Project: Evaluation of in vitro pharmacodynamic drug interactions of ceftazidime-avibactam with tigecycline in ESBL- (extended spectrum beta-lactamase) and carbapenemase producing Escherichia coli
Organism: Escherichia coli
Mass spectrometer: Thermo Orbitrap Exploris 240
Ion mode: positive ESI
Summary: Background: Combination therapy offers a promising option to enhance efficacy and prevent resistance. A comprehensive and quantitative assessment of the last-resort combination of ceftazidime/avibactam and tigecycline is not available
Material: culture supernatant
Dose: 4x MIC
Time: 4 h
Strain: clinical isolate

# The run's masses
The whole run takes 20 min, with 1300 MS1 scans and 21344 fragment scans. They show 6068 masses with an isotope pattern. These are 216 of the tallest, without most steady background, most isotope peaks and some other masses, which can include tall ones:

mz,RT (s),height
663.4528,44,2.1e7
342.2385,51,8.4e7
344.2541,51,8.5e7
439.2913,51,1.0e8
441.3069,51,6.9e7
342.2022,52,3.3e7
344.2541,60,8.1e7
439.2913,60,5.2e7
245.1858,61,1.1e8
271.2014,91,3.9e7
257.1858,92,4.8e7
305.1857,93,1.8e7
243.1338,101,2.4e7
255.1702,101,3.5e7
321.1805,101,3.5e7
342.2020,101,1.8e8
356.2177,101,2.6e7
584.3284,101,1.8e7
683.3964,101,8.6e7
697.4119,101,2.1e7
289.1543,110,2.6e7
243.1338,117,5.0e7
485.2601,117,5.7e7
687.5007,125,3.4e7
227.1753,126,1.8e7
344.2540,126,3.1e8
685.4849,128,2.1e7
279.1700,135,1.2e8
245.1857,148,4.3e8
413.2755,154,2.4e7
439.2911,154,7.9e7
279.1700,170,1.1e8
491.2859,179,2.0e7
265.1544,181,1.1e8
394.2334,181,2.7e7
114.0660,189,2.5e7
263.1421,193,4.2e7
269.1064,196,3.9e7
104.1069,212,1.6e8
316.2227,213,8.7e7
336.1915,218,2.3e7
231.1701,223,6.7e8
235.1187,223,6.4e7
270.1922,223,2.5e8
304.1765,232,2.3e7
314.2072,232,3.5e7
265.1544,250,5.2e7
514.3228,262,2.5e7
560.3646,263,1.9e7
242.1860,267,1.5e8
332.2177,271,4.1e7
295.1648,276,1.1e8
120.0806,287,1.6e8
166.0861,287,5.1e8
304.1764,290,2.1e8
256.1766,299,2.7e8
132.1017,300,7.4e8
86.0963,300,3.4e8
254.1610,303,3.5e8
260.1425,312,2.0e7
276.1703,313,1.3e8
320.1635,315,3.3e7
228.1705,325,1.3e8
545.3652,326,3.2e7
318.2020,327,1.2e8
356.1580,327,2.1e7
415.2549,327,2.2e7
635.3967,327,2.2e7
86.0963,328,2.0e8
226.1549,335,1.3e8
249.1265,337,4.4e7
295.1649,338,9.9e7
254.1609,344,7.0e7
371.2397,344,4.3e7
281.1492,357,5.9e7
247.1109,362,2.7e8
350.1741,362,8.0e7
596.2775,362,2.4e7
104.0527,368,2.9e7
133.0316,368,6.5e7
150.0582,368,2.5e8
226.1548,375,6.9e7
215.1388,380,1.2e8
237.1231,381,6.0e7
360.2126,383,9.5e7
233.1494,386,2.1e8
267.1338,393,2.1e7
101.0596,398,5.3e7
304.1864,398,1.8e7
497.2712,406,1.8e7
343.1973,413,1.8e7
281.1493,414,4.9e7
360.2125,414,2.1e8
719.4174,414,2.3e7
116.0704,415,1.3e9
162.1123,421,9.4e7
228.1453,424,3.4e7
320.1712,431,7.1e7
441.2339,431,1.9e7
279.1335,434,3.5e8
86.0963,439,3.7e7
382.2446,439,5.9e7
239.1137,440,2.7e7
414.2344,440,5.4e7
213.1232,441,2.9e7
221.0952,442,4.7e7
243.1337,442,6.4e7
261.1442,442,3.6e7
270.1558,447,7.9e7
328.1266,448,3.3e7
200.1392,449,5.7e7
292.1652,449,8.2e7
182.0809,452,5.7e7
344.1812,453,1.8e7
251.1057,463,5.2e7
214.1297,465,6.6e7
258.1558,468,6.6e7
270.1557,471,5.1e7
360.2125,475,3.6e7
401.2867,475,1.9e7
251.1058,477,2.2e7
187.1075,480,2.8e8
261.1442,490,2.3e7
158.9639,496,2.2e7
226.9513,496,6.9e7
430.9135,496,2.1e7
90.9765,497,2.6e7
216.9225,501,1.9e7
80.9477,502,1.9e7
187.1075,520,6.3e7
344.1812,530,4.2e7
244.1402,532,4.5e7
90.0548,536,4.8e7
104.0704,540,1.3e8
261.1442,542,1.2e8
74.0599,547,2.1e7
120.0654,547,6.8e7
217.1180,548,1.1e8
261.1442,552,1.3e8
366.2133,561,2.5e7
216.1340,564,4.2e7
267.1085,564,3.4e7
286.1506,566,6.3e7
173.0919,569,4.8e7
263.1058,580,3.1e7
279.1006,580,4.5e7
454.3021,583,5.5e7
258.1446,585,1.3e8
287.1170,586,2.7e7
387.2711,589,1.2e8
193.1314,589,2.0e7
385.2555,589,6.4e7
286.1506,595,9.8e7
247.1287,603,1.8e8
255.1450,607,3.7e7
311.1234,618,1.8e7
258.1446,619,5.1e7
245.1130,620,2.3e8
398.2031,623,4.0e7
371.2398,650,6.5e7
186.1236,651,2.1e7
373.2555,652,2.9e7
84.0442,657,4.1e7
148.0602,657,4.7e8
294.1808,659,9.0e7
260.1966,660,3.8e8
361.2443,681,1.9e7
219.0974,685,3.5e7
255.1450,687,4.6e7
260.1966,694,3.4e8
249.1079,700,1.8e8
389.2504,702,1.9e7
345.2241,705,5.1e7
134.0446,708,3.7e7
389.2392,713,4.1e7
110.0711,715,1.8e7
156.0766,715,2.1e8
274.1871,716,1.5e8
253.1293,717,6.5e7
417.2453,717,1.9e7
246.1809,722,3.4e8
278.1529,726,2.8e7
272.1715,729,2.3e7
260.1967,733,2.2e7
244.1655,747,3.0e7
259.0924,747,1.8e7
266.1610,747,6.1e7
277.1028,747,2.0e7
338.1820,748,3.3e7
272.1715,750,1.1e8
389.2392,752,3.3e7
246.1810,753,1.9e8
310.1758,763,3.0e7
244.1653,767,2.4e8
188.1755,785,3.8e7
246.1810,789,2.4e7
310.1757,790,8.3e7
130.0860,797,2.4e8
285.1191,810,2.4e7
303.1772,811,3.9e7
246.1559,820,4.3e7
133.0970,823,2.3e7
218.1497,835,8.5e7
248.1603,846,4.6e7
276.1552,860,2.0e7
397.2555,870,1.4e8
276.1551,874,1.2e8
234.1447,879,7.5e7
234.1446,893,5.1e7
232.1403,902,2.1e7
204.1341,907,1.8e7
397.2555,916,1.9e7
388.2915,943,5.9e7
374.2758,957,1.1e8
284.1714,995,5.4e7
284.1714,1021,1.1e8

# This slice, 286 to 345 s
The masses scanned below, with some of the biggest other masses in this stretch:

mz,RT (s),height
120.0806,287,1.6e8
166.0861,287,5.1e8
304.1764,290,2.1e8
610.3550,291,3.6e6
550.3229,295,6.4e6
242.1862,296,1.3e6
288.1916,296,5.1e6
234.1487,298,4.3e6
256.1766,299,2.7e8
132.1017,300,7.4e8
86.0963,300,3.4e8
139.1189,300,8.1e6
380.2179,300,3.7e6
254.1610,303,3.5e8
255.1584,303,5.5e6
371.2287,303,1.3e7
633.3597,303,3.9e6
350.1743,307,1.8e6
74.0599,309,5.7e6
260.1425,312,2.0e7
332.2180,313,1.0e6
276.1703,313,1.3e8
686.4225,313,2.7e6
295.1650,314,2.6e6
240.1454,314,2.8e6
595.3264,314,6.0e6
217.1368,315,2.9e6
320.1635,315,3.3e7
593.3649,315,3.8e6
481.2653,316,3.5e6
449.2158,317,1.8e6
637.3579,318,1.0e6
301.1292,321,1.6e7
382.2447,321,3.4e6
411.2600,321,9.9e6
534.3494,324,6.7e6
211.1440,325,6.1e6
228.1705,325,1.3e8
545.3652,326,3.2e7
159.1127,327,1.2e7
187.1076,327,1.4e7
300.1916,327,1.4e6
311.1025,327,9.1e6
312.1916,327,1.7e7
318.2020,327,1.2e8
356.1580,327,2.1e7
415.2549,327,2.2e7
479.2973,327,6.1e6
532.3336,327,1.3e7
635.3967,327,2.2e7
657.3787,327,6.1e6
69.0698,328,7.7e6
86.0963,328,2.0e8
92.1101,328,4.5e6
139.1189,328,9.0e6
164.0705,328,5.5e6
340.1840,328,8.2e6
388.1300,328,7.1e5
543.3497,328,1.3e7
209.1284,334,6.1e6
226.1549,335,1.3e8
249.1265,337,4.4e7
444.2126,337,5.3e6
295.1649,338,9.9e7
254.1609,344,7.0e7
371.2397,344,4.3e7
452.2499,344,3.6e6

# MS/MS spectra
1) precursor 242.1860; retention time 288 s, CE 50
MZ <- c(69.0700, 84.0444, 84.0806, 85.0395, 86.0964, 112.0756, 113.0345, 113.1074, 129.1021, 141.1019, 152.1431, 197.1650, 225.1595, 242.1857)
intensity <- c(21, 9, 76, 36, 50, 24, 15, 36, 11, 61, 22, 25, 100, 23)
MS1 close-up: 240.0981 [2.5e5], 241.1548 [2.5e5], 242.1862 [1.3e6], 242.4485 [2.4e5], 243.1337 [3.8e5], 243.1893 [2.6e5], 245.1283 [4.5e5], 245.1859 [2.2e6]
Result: Likely formula C12H23N3O2 ([M+H]+, ion C12H24N3O2+). (p = 0.73).
Fragment ions: m/z 69.0700 C5H9+; m/z 84.0444 C4H6NO+; m/z 84.0806 C5H10N+; m/z 85.0395 C3H5N2O+; m/z 86.0964 C5H12N+; m/z 112.0756 C6H10NO+; m/z 113.0345 C4H5N2O2+; m/z 113.1074 C6H13N2+; m/z 129.1021 C6H13N2O+; m/z 141.1019 C7H13N2O+; m/z 152.1431 C10H18N+; m/z 197.1650 C11H21N2O+; m/z 225.1595 C12H21N2O2+; m/z 242.1857 C12H24N3O2+ precursor
Candidates for C12H23N3O2 [M+H]+, with the chance of each: 3-(4-aminobutyl)-6-(2-methylpropyl)piperazine-2,5-dione, CC(C)CC1NC(=O)C(CCCCN)NC1=O (0.34); 3-(4-aminobutyl)-6-[(2S)-butan-2-yl]piperazine-2,5-dione, CCC(C)C1NC(=O)C(CCCCN)NC1=O (in silico) (0.12); none of these (0.54)

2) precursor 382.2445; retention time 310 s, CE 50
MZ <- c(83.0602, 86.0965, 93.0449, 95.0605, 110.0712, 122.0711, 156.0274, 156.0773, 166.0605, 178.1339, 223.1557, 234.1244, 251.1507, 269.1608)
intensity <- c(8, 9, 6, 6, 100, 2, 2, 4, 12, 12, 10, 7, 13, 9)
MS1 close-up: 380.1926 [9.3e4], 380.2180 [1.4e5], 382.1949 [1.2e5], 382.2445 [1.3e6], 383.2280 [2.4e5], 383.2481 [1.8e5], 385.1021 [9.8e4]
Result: Likely formula C18H31N5O4 ([M+H]+, ion C18H32N5O4+). (p = 1.00). Likely class: Polypeptides.
Fragment ions: m/z 83.0602 C4H7N2+; m/z 86.0965 C5H12N+; m/z 93.0449 C5H5N2+; m/z 95.0605 C5H7N2+; m/z 110.0712 C5H8N3+; m/z 166.0605 C7H8N3O2+; m/z 178.1339 C10H16N3+; m/z 223.1557 C11H19N4O+; m/z 234.1244 C12H16N3O2+; m/z 251.1507 C12H19N4O2+; m/z 269.1608 C12H21N4O3+
Candidates for C18H31N5O4 [M+H]+, with the chance of each: CC(C)CC(N)C(=O)NC(Cc1cnc[nH]1)C(=O)NC(CC(C)C)C(=O)O (0.15); CCC(C)C(NC(=O)C(Cc1cnc[nH]1)NC(=O)C(N)CC(C)C)C(=O)O (0.09); CCC(C)C(N)C(=O)NC(Cc1cnc[nH]1)C(=O)NC(CC(C)C)C(=O)O (0.05); CCC(C)C(N)C(=O)NC(Cc1cnc[nH]1)C(=O)NC(C(=O)O)C(C)CC (0.04); none of these (0.67)

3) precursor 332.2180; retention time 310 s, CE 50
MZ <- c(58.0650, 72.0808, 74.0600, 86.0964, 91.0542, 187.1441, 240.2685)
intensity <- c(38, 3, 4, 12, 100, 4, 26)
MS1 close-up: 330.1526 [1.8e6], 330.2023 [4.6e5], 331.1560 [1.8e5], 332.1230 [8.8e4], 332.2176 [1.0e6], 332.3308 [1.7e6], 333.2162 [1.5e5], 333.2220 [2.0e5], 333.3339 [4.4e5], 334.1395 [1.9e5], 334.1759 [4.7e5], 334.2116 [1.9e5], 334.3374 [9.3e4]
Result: Likely formula C15H29N3O5 ([M+H]+, ion C15H30N3O5+). A better scan would help confirm this. (p = 0.92) The spectrum may be mixed.
Fragment ions: m/z 58.0650 C3H8N+; m/z 74.0600 C3H8NO+; m/z 86.0964 C5H12N+; m/z 91.0542 C7H7+; m/z 187.1441 C9H19N2O2+
Candidates for C15H29N3O5 [M+H]+, with the chance of each: Ile-Thr-Val, CCC(C)C(N)C(=O)NC(C(=O)NC(C(=O)O)C(C)C)C(C)O (0.45); Leu-Thr-Val, CC(C)CC(N)C(=O)NC(C(=O)NC(C(=O)O)C(C)C)C(C)O (0.07); none of these (0.48)

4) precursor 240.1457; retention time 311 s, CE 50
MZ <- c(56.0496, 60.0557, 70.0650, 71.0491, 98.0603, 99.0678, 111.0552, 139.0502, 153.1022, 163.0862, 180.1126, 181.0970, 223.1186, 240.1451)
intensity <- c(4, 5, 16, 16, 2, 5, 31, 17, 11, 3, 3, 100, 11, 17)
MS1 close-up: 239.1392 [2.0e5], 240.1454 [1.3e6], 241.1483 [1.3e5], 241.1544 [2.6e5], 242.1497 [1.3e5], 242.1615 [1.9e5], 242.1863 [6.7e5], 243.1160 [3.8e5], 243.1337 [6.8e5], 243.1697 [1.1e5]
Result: Likely formula C10H17N5O2 ([M+H]+, ion C10H18N5O2+). (p = 0.85).
Fragment ions: m/z 56.0496 C3H6N+; m/z 70.0650 C4H8N+; m/z 71.0491 C4H7O+; m/z 111.0552 C5H7N2O+; m/z 139.0502 C6H7N2O2+; m/z 153.1022 C8H13N2O+; m/z 181.0970 C9H13N2O2+; m/z 223.1186 C10H15N4O2+; m/z 240.1451 C10H18N5O2+ precursor

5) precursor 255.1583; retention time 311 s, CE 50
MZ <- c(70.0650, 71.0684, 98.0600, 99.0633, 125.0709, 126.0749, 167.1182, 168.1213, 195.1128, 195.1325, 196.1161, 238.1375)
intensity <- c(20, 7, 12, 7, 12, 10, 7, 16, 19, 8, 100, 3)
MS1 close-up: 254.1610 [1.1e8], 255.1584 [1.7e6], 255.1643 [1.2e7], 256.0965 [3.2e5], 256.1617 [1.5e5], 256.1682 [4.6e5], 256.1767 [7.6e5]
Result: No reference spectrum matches. No confident formula. Fragments with one fitting formula: 70.0650 C4H8N+. Commonly read as 70.0650 (proline immonium), though other structures fit. The spectrum may be mixed.

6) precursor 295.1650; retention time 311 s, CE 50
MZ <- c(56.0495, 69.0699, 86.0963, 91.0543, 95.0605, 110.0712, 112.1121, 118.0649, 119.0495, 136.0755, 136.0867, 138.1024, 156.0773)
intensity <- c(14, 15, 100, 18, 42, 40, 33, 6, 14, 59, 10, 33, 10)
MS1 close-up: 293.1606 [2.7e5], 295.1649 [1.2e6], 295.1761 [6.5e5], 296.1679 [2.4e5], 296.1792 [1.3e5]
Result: [M+H]+ of C15H22N2O4; probably H-Leu-Tyr-OH, CC(C)CC(N)C(=O)NC(Cc1ccc(O)cc1)C(=O)O or a near isomer. (p = 0.90). Likely class: Carboxylic acids and derivatives.
Fragment ions: m/z 56.0495 C3H6N+; m/z 69.0699 C5H9+; m/z 86.0963 C5H12N+; m/z 91.0543 C7H7+; m/z 95.0605 C5H7N2+; m/z 112.1121 C7H14N+; m/z 118.0649 C8H8N+; m/z 119.0495 C8H7O+; m/z 136.0755 C8H10NO+
Candidates for C15H22N2O4 [M+H]+, with the chance of each: H-Leu-Tyr-OH, CC(C)CC(N)C(=O)NC(Cc1ccc(O)cc1)C(=O)O (0.29); Ile-Tyr, CCC(C)C(N)C(=O)NC(Cc1ccc(O)cc1)C(=O)O (0.14); none of these (0.57)

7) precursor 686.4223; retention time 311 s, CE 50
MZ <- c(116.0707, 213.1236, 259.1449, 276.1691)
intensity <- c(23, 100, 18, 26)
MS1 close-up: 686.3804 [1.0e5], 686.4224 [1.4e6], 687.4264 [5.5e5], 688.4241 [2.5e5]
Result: Ion formula probably C35H56N7O7+. (p = 0.67).
Fragment ions: m/z 116.0707 C5H10NO2+; m/z 213.1236 C10H17N2O3+; m/z 259.1449 C15H19N2O2+; m/z 276.1691 C13H20N6O+•

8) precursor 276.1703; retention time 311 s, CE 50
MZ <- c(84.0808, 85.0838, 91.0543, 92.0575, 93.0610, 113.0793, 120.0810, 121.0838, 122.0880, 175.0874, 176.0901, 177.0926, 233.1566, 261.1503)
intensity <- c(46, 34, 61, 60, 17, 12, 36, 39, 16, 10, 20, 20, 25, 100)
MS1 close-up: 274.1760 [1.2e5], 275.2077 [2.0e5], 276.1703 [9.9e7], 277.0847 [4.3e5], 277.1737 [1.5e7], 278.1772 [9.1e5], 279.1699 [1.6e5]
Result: Ion formula probably C15H22N3O2+. (p = 0.60).
Fragment ions: m/z 84.0808 C5H10N+; m/z 91.0543 C7H7+; m/z 120.0810 C8H10N+; m/z 175.0874 C10H11N2O+

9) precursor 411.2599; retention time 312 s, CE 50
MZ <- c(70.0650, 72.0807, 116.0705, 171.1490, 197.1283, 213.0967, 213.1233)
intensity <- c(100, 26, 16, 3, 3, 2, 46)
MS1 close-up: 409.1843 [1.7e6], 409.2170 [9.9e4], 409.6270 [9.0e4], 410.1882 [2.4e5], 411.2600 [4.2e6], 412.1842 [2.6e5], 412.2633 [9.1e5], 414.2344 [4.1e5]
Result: [M+H]+ of C20H34N4O5; a weak lead is CC(C)C(N)C(=O)NC(C(=O)N1CCCC1C(=O)N1CCCC1C(=O)O)C(C)C or something close to it. (p = 0.56). Likely class: Polypeptides.
Fragment ions: m/z 70.0650 C4H8N+; m/z 72.0807 C4H10N+; m/z 116.0705 C5H10NO2+; m/z 213.1233 C10H17N2O3+

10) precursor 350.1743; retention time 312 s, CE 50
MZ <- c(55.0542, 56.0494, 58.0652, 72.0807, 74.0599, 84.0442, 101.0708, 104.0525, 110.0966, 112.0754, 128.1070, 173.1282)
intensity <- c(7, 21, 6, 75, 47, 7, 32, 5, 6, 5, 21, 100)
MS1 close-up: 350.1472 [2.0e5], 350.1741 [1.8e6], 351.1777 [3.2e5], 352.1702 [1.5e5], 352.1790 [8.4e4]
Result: [M+H]+ of C14H27N3O5S; a weak lead is Thr-Val-Met, CSCCC(NC(=O)C(NC(=O)C(N)C(C)O)C(C)C)C(=O)O or something close to it. (p = 0.68). Likely class: Carboxylic acids and derivatives.
Fragment ions: m/z 55.0542 C4H7+; m/z 56.0494 C3H6N+; m/z 58.0652 C3H8N+; m/z 72.0807 C4H10N+; m/z 74.0599 C3H8NO+; m/z 84.0442 C4H6NO+; m/z 101.0708 C4H9N2O+; m/z 104.0525 C4H10NS+; m/z 110.0966 C7H12N+; m/z 112.0754 C6H10NO+; m/z 128.1070 C7H14NO+; m/z 173.1282 C8H17N2O2+

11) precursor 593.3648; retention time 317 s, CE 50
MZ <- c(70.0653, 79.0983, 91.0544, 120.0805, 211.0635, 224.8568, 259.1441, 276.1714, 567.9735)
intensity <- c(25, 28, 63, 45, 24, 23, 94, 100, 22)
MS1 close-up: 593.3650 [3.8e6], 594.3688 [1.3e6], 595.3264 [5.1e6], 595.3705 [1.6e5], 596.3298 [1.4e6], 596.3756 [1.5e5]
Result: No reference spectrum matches. No confident formula. Fragments with one fitting formula: 120.0805 C8H10N+, 91.0544 C7H7+, 70.0653 C4H8N+. Commonly read as 120.0805 (phenylalanine immonium), 91.0544 (benzyl or tropylium), 70.0653 (proline immonium), though other structures fit.

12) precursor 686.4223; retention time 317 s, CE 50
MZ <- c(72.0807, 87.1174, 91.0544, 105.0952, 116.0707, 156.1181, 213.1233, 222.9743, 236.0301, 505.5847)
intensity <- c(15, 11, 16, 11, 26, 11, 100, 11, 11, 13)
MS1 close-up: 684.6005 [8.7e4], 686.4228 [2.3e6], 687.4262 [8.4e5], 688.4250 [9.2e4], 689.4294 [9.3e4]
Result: Ion formula probably C35H56N7O7+. (p = 0.67).
Fragment ions: m/z 72.0807 C4H10N+; m/z 87.1174 C6H15+; m/z 91.0544 C7H7+; m/z 116.0707 C5H10NO2+; m/z 213.1233 C10H17N2O3+; m/z 236.0301 C9H6N3O5+

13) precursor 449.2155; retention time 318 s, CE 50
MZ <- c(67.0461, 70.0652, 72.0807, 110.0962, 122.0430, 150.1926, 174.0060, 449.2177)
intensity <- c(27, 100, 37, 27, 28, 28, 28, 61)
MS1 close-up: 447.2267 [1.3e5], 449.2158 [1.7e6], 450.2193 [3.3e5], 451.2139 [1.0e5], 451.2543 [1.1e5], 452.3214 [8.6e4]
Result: Elutes with scan 9, and together they fit one molecule, C20H34N4O5, as [M+H]+ there and [M+K]+ here. [M+K]+ of C20H34N4O5; probably CC(C)C(N)C(=O)NC(C(=O)N1CCCC1C(=O)N1CCCC1C(=O)O)C(C)C or a near isomer. (p = 0.76). Likely class: Polypeptides. Another ion of the same compound would help confirm this.
Fragment ions: m/z 70.0652 C4H8N+; m/z 72.0807 C4H10N+; m/z 110.0962 C7H12N+; m/z 174.0060 C6H5KN3O+; m/z 449.2177 C20H34KN4O5+ precursor

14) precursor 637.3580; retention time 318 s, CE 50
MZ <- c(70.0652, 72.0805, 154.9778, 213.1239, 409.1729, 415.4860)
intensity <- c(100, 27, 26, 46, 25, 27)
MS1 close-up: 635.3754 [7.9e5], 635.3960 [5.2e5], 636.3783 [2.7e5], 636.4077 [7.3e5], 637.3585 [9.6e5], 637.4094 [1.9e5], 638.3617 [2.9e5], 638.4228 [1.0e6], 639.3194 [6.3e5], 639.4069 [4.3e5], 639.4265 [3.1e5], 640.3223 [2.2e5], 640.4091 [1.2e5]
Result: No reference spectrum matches. No confident formula. Fragments with one fitting formula: 72.0805 C4H10N+, 70.0652 C4H8N+. Commonly read as 70.0652 (proline immonium), though other structures fit.

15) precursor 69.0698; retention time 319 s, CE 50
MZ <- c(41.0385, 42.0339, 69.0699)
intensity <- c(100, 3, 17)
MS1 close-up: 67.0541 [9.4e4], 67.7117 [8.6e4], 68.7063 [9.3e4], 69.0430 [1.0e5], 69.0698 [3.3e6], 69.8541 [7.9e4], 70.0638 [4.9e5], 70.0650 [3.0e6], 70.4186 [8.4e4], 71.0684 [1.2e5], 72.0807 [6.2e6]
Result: Ion formula probably C5H9+. (p = 0.88).
Fragment ions: m/z 41.0385 C3H5+; m/z 69.0699 C5H9+ precursor
Candidates for C5H10O [M+H-H2O]+, with the chance of each: 2-methyl-3-buten-2-ol, C=CC(C)(C)O (0.11); PRENOL, CC(C)=CCO (0.04); none of these (0.85)

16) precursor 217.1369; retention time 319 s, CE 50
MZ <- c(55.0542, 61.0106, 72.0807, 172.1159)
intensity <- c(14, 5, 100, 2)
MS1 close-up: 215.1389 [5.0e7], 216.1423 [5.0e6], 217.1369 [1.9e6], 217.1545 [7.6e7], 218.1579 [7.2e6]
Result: Ion formula probably C10H21N2OS+. May be an in-source fragment. (p = 0.85) The spectrum may be mixed.
Fragment ions: m/z 55.0542 C4H7+; m/z 61.0106 C2H5S+; m/z 72.0807 C4H10N+

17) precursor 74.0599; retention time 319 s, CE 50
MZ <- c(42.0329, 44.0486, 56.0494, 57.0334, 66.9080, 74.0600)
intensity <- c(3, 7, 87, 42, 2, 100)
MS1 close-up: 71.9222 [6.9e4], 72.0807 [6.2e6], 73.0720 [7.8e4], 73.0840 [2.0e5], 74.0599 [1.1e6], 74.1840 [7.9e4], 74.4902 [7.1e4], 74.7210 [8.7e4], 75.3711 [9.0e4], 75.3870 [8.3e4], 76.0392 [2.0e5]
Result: Likely formula C3H7NO ([M+H]+, ion C3H8NO+). (p = 0.91).
Fragment ions: m/z 44.0486 C2H6N+; m/z 56.0494 C3H6N+; m/z 57.0334 C3H5O+; m/z 74.0600 C3H8NO+ precursor
Candidates for C3H7NO [M+H]+, with the chance of each: Aminoacetone, CC(=O)CN (0.25); Propanamide, CCC(N)=O (0.04); none of these (0.71)

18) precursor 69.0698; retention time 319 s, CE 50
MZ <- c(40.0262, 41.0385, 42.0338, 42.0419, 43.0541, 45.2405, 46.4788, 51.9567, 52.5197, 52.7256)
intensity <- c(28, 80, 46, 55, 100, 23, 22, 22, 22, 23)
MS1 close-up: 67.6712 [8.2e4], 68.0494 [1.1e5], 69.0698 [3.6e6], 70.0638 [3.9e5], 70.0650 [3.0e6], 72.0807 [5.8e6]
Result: Ion formula probably C5H9+.

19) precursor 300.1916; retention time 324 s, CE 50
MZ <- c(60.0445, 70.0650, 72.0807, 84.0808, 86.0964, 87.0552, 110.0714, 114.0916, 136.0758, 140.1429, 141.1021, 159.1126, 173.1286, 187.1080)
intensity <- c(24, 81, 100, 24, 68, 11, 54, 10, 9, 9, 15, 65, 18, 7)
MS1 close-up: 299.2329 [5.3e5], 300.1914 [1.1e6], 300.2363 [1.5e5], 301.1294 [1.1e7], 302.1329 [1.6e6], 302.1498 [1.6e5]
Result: Ion formula probably C14H26N3O4+. (p = 0.79).
Fragment ions: m/z 60.0445 C2H6NO+; m/z 70.0650 C4H8N+; m/z 72.0807 C4H10N+; m/z 84.0808 C5H10N+; m/z 86.0964 C5H12N+; m/z 87.0552 C3H7N2O+; m/z 110.0714 C5H8N3+; m/z 114.0916 C6H12NO+; m/z 136.0758 C8H10NO+; m/z 140.1429 C9H18N+; m/z 141.1021 C7H13N2O+; m/z 159.1126 C7H15N2O2+; m/z 173.1286 C8H17N2O2+; m/z 187.1080 C8H15N2O3+

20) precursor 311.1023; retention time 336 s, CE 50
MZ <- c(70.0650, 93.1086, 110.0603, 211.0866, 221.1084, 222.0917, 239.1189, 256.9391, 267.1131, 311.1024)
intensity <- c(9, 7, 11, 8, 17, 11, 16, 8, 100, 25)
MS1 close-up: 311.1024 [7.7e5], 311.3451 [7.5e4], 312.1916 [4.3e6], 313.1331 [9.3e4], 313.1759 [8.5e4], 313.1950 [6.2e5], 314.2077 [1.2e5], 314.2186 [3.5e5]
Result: Likely formula C17H14N2O4 ([M+H]+, ion C17H15N2O4+). (p = 0.70).
Fragment ions: m/z 70.0650 C4H8N+; m/z 110.0603 C6H8NO+; m/z 211.0866 C13H11N2O+; m/z 222.0917 C15H12NO+; m/z 267.1131 C16H15N2O2+; m/z 311.1024 C17H15N2O4+ precursor

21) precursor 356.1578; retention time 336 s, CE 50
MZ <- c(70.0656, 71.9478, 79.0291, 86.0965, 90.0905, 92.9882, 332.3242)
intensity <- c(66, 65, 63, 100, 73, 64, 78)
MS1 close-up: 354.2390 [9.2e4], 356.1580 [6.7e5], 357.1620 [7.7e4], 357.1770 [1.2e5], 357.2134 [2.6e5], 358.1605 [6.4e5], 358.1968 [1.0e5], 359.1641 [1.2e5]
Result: Likely formula C14H27N3O5 ([M+K]+, ion C14H27KN3O5+). Another ion of the same compound would help confirm this. (p = 0.90).
Fragment ions: m/z 70.0656 C4H8N+; m/z 79.0291 C4H3N2+; m/z 86.0965 C5H12N+; m/z 90.0905 C4H12NO+

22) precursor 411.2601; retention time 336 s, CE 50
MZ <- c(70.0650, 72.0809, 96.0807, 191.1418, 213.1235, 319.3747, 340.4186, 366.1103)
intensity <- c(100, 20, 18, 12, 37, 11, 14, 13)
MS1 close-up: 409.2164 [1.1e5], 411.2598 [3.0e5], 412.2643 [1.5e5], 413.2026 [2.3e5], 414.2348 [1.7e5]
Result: This mass peaks at the same time as that of scan 13, and together they fit one molecule, C20H34N4O5, as [M+K]+ there and [M+H]+ here. Without that clue: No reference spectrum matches. No confident formula. Fragments with one fitting formula: 96.0807 C6H10N+, 72.0809 C4H10N+, 70.0650 C4H8N+. Commonly read as 70.0650 (proline immonium), though other structures fit.

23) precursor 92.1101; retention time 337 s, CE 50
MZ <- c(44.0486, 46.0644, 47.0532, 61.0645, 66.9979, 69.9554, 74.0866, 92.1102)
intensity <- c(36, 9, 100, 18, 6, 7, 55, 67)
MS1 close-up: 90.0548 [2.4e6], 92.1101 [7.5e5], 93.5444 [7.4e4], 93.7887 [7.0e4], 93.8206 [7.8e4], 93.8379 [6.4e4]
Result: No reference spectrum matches. No confident formula. Losses from the precursor: C2H7N to 47.0532.

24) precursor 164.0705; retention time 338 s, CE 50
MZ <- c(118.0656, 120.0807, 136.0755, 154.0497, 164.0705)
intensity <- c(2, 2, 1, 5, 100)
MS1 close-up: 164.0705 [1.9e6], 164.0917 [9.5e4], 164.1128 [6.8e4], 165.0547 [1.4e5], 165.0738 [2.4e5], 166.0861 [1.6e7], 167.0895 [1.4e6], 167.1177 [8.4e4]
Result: Likely formula C9H9NO2 ([M+H]+, ion C9H10NO2+). (p = 0.85).
Fragment ions: m/z 118.0656 C8H8N+; m/z 120.0807 C8H10N+; m/z 136.0755 C8H10NO+; m/z 164.0705 C9H10NO2+ precursor

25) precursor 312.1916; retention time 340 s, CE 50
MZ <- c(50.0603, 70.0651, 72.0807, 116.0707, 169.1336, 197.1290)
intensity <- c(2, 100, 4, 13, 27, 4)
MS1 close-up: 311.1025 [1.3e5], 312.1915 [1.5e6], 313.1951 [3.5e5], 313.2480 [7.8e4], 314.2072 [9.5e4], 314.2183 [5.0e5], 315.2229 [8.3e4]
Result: [M+H]+ of C15H25N3O4; a weak lead is Pro-Val-Pro, CC(C)C(NC(=O)C1CCCN1)C(=O)N1CCCC1C(=O)O or something close to it. (p = 0.64). Likely class: Carboxylic acids and derivatives.
Fragment ions: m/z 70.0651 C4H8N+; m/z 72.0807 C4H10N+; m/z 116.0707 C5H10NO2+; m/z 169.1336 C9H17N2O+

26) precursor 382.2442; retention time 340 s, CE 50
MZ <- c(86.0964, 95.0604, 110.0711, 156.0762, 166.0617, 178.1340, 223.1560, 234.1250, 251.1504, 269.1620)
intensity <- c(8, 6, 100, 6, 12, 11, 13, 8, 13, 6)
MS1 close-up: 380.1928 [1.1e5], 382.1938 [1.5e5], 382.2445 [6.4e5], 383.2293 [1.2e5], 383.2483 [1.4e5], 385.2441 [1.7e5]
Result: Likely formula C18H31N5O4 ([M+H]+, ion C18H32N5O4+). (p = 1.00). Likely class: Polypeptides.
Fragment ions: m/z 86.0964 C5H12N+; m/z 95.0604 C5H7N2+; m/z 110.0711 C5H8N3+; m/z 156.0762 C6H10N3O2+; m/z 166.0617 C7H8N3O2+; m/z 178.1340 C10H16N3+; m/z 223.1560 C11H19N4O+; m/z 251.1504 C12H19N4O2+
Candidates for C18H31N5O4 [M+H]+, with the chance of each: CC(C)CC(N)C(=O)NC(Cc1cnc[nH]1)C(=O)NC(CC(C)C)C(=O)O (0.15); CCC(C)C(NC(=O)C(Cc1cnc[nH]1)NC(=O)C(N)CC(C)C)C(=O)O (0.09); CCC(C)C(N)C(=O)NC(Cc1cnc[nH]1)C(=O)NC(CC(C)C)C(=O)O (0.05); CCC(C)C(N)C(=O)NC(Cc1cnc[nH]1)C(=O)NC(C(=O)O)C(C)CC (0.04); none of these (0.67)

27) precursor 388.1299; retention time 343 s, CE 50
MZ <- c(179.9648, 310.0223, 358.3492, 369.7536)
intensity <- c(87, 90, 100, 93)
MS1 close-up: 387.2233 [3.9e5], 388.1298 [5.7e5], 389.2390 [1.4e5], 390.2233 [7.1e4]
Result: Ion formula C14H27KN3O5S+; adduct and structure open. Another ion of the same compound would help confirm this. Much of the strong signal is not assigned to this ion.

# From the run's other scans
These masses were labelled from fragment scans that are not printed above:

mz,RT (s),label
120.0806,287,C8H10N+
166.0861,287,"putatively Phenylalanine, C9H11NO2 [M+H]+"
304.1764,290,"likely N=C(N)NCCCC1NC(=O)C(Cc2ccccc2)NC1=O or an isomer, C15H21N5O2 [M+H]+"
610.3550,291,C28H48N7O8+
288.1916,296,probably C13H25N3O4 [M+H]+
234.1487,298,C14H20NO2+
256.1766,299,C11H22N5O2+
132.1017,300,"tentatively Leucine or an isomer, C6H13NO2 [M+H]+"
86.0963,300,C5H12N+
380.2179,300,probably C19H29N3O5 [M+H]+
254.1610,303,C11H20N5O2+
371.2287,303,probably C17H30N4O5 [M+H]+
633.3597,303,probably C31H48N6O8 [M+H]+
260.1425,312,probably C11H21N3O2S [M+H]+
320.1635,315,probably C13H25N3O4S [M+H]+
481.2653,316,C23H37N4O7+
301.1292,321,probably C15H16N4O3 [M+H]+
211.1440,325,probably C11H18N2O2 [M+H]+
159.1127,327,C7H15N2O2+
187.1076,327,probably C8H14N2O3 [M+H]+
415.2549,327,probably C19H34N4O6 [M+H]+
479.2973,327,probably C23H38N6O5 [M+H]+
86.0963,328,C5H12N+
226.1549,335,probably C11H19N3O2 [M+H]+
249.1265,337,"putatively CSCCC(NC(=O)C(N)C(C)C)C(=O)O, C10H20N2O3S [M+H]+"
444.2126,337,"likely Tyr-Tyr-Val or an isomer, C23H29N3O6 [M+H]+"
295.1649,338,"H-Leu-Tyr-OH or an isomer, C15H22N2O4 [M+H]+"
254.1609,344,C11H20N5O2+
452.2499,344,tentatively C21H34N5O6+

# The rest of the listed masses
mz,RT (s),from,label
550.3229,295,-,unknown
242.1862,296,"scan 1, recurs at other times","probably C12H23N3O2 [M+H]+ (perhaps background, or a peak's tail)"
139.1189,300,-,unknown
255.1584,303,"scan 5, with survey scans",probably an isotope peak of 254.1610
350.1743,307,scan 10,"tentatively Thr-Val-Met or an isomer, C14H27N3O5S [M+H]+"
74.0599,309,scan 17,probably C3H7NO [M+H]+
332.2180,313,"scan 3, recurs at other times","probably C15H29N3O5 [M+H]+ (the spectrum may be mixed) (perhaps background, or a peak's tail)"
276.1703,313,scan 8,tentatively C15H22N3O2+
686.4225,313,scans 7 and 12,tentatively C35H56N7O7+
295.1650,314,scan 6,"likely H-Leu-Tyr-OH or an isomer, C15H22N2O4 [M+H]+"
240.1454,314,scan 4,probably C10H17N5O2 [M+H]+
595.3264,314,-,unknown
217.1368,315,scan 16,tentatively C10H21N2OS+ (the spectrum may be mixed)
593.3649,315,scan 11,unknown
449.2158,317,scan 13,"likely CC(C)C(N)C(=O)NC(C(=O)N1CCCC1C(=O)N1CCCC1C(=O)O)C(C)C or an isomer, C20H34N4O5 [M+K]+"
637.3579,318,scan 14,unknown
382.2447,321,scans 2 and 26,probably C18H31N5O4 [M+H]+
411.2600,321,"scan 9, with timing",probably [M+H]+ of the molecule that gives 449.2158 (C20H34N4O5)
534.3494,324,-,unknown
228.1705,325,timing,probably [M+NH4]+ of the molecule that gives 211.1440 (C11H18N2O2)
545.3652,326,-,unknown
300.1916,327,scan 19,tentatively C14H26N3O4+
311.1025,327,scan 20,probably C17H14N2O4 [M+H]+
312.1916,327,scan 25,"tentatively Pro-Val-Pro or an isomer, C15H25N3O4 [M+H]+"
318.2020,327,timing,probably [M+H]+ of the molecule that gives 356.1580 (C14H27N3O5)
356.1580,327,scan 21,probably C14H27N3O5 [M+K]+
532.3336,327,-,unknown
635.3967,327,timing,probably [2M+H]+ of the molecule that gives 356.1580 (C14H27N3O5)
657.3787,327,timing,probably [2M+Na]+ of the molecule that gives 356.1580 (C14H27N3O5)
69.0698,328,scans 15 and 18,tentatively C5H9+
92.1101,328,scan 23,unknown
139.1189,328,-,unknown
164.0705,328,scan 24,probably C9H9NO2 [M+H]+
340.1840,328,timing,probably [M+Na]+ of the molecule that gives 356.1580 (C14H27N3O5)
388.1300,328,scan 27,probably C14H27KN3O5S+ (the spectrum may be mixed)
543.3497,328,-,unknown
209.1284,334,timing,probably [M+H-NH3]+ of the molecule that gives 226.1549 (C11H19N3O2)
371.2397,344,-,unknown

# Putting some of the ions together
- At 317 s, 2 masses probably come from one molecule, likely CC(C)C(N)C(=O)NC(C(=O)N1CCCC1C(=O)N1CCCC1C(=O)O)C(C)C or an isomer (C20H34N4O5): 449.2158 [M+K]+ and 411.2600 [M+H]+.
- At 325 s, 2 masses probably come from one molecule, C11H18N2O2: 211.1440 [M+H]+ and 228.1705 [M+NH4]+.
- At 327 s, 5 masses probably come from one molecule, C14H27N3O5: 356.1580 [M+K]+, 318.2020 [M+H]+, 340.1840 [M+Na]+, 635.3967 [2M+H]+ and 657.3787 [2M+Na]+.
- At 335 s, 2 masses probably come from one molecule, C11H19N3O2: 226.1549 [M+H]+ and 209.1284 [M+H-NH3]+.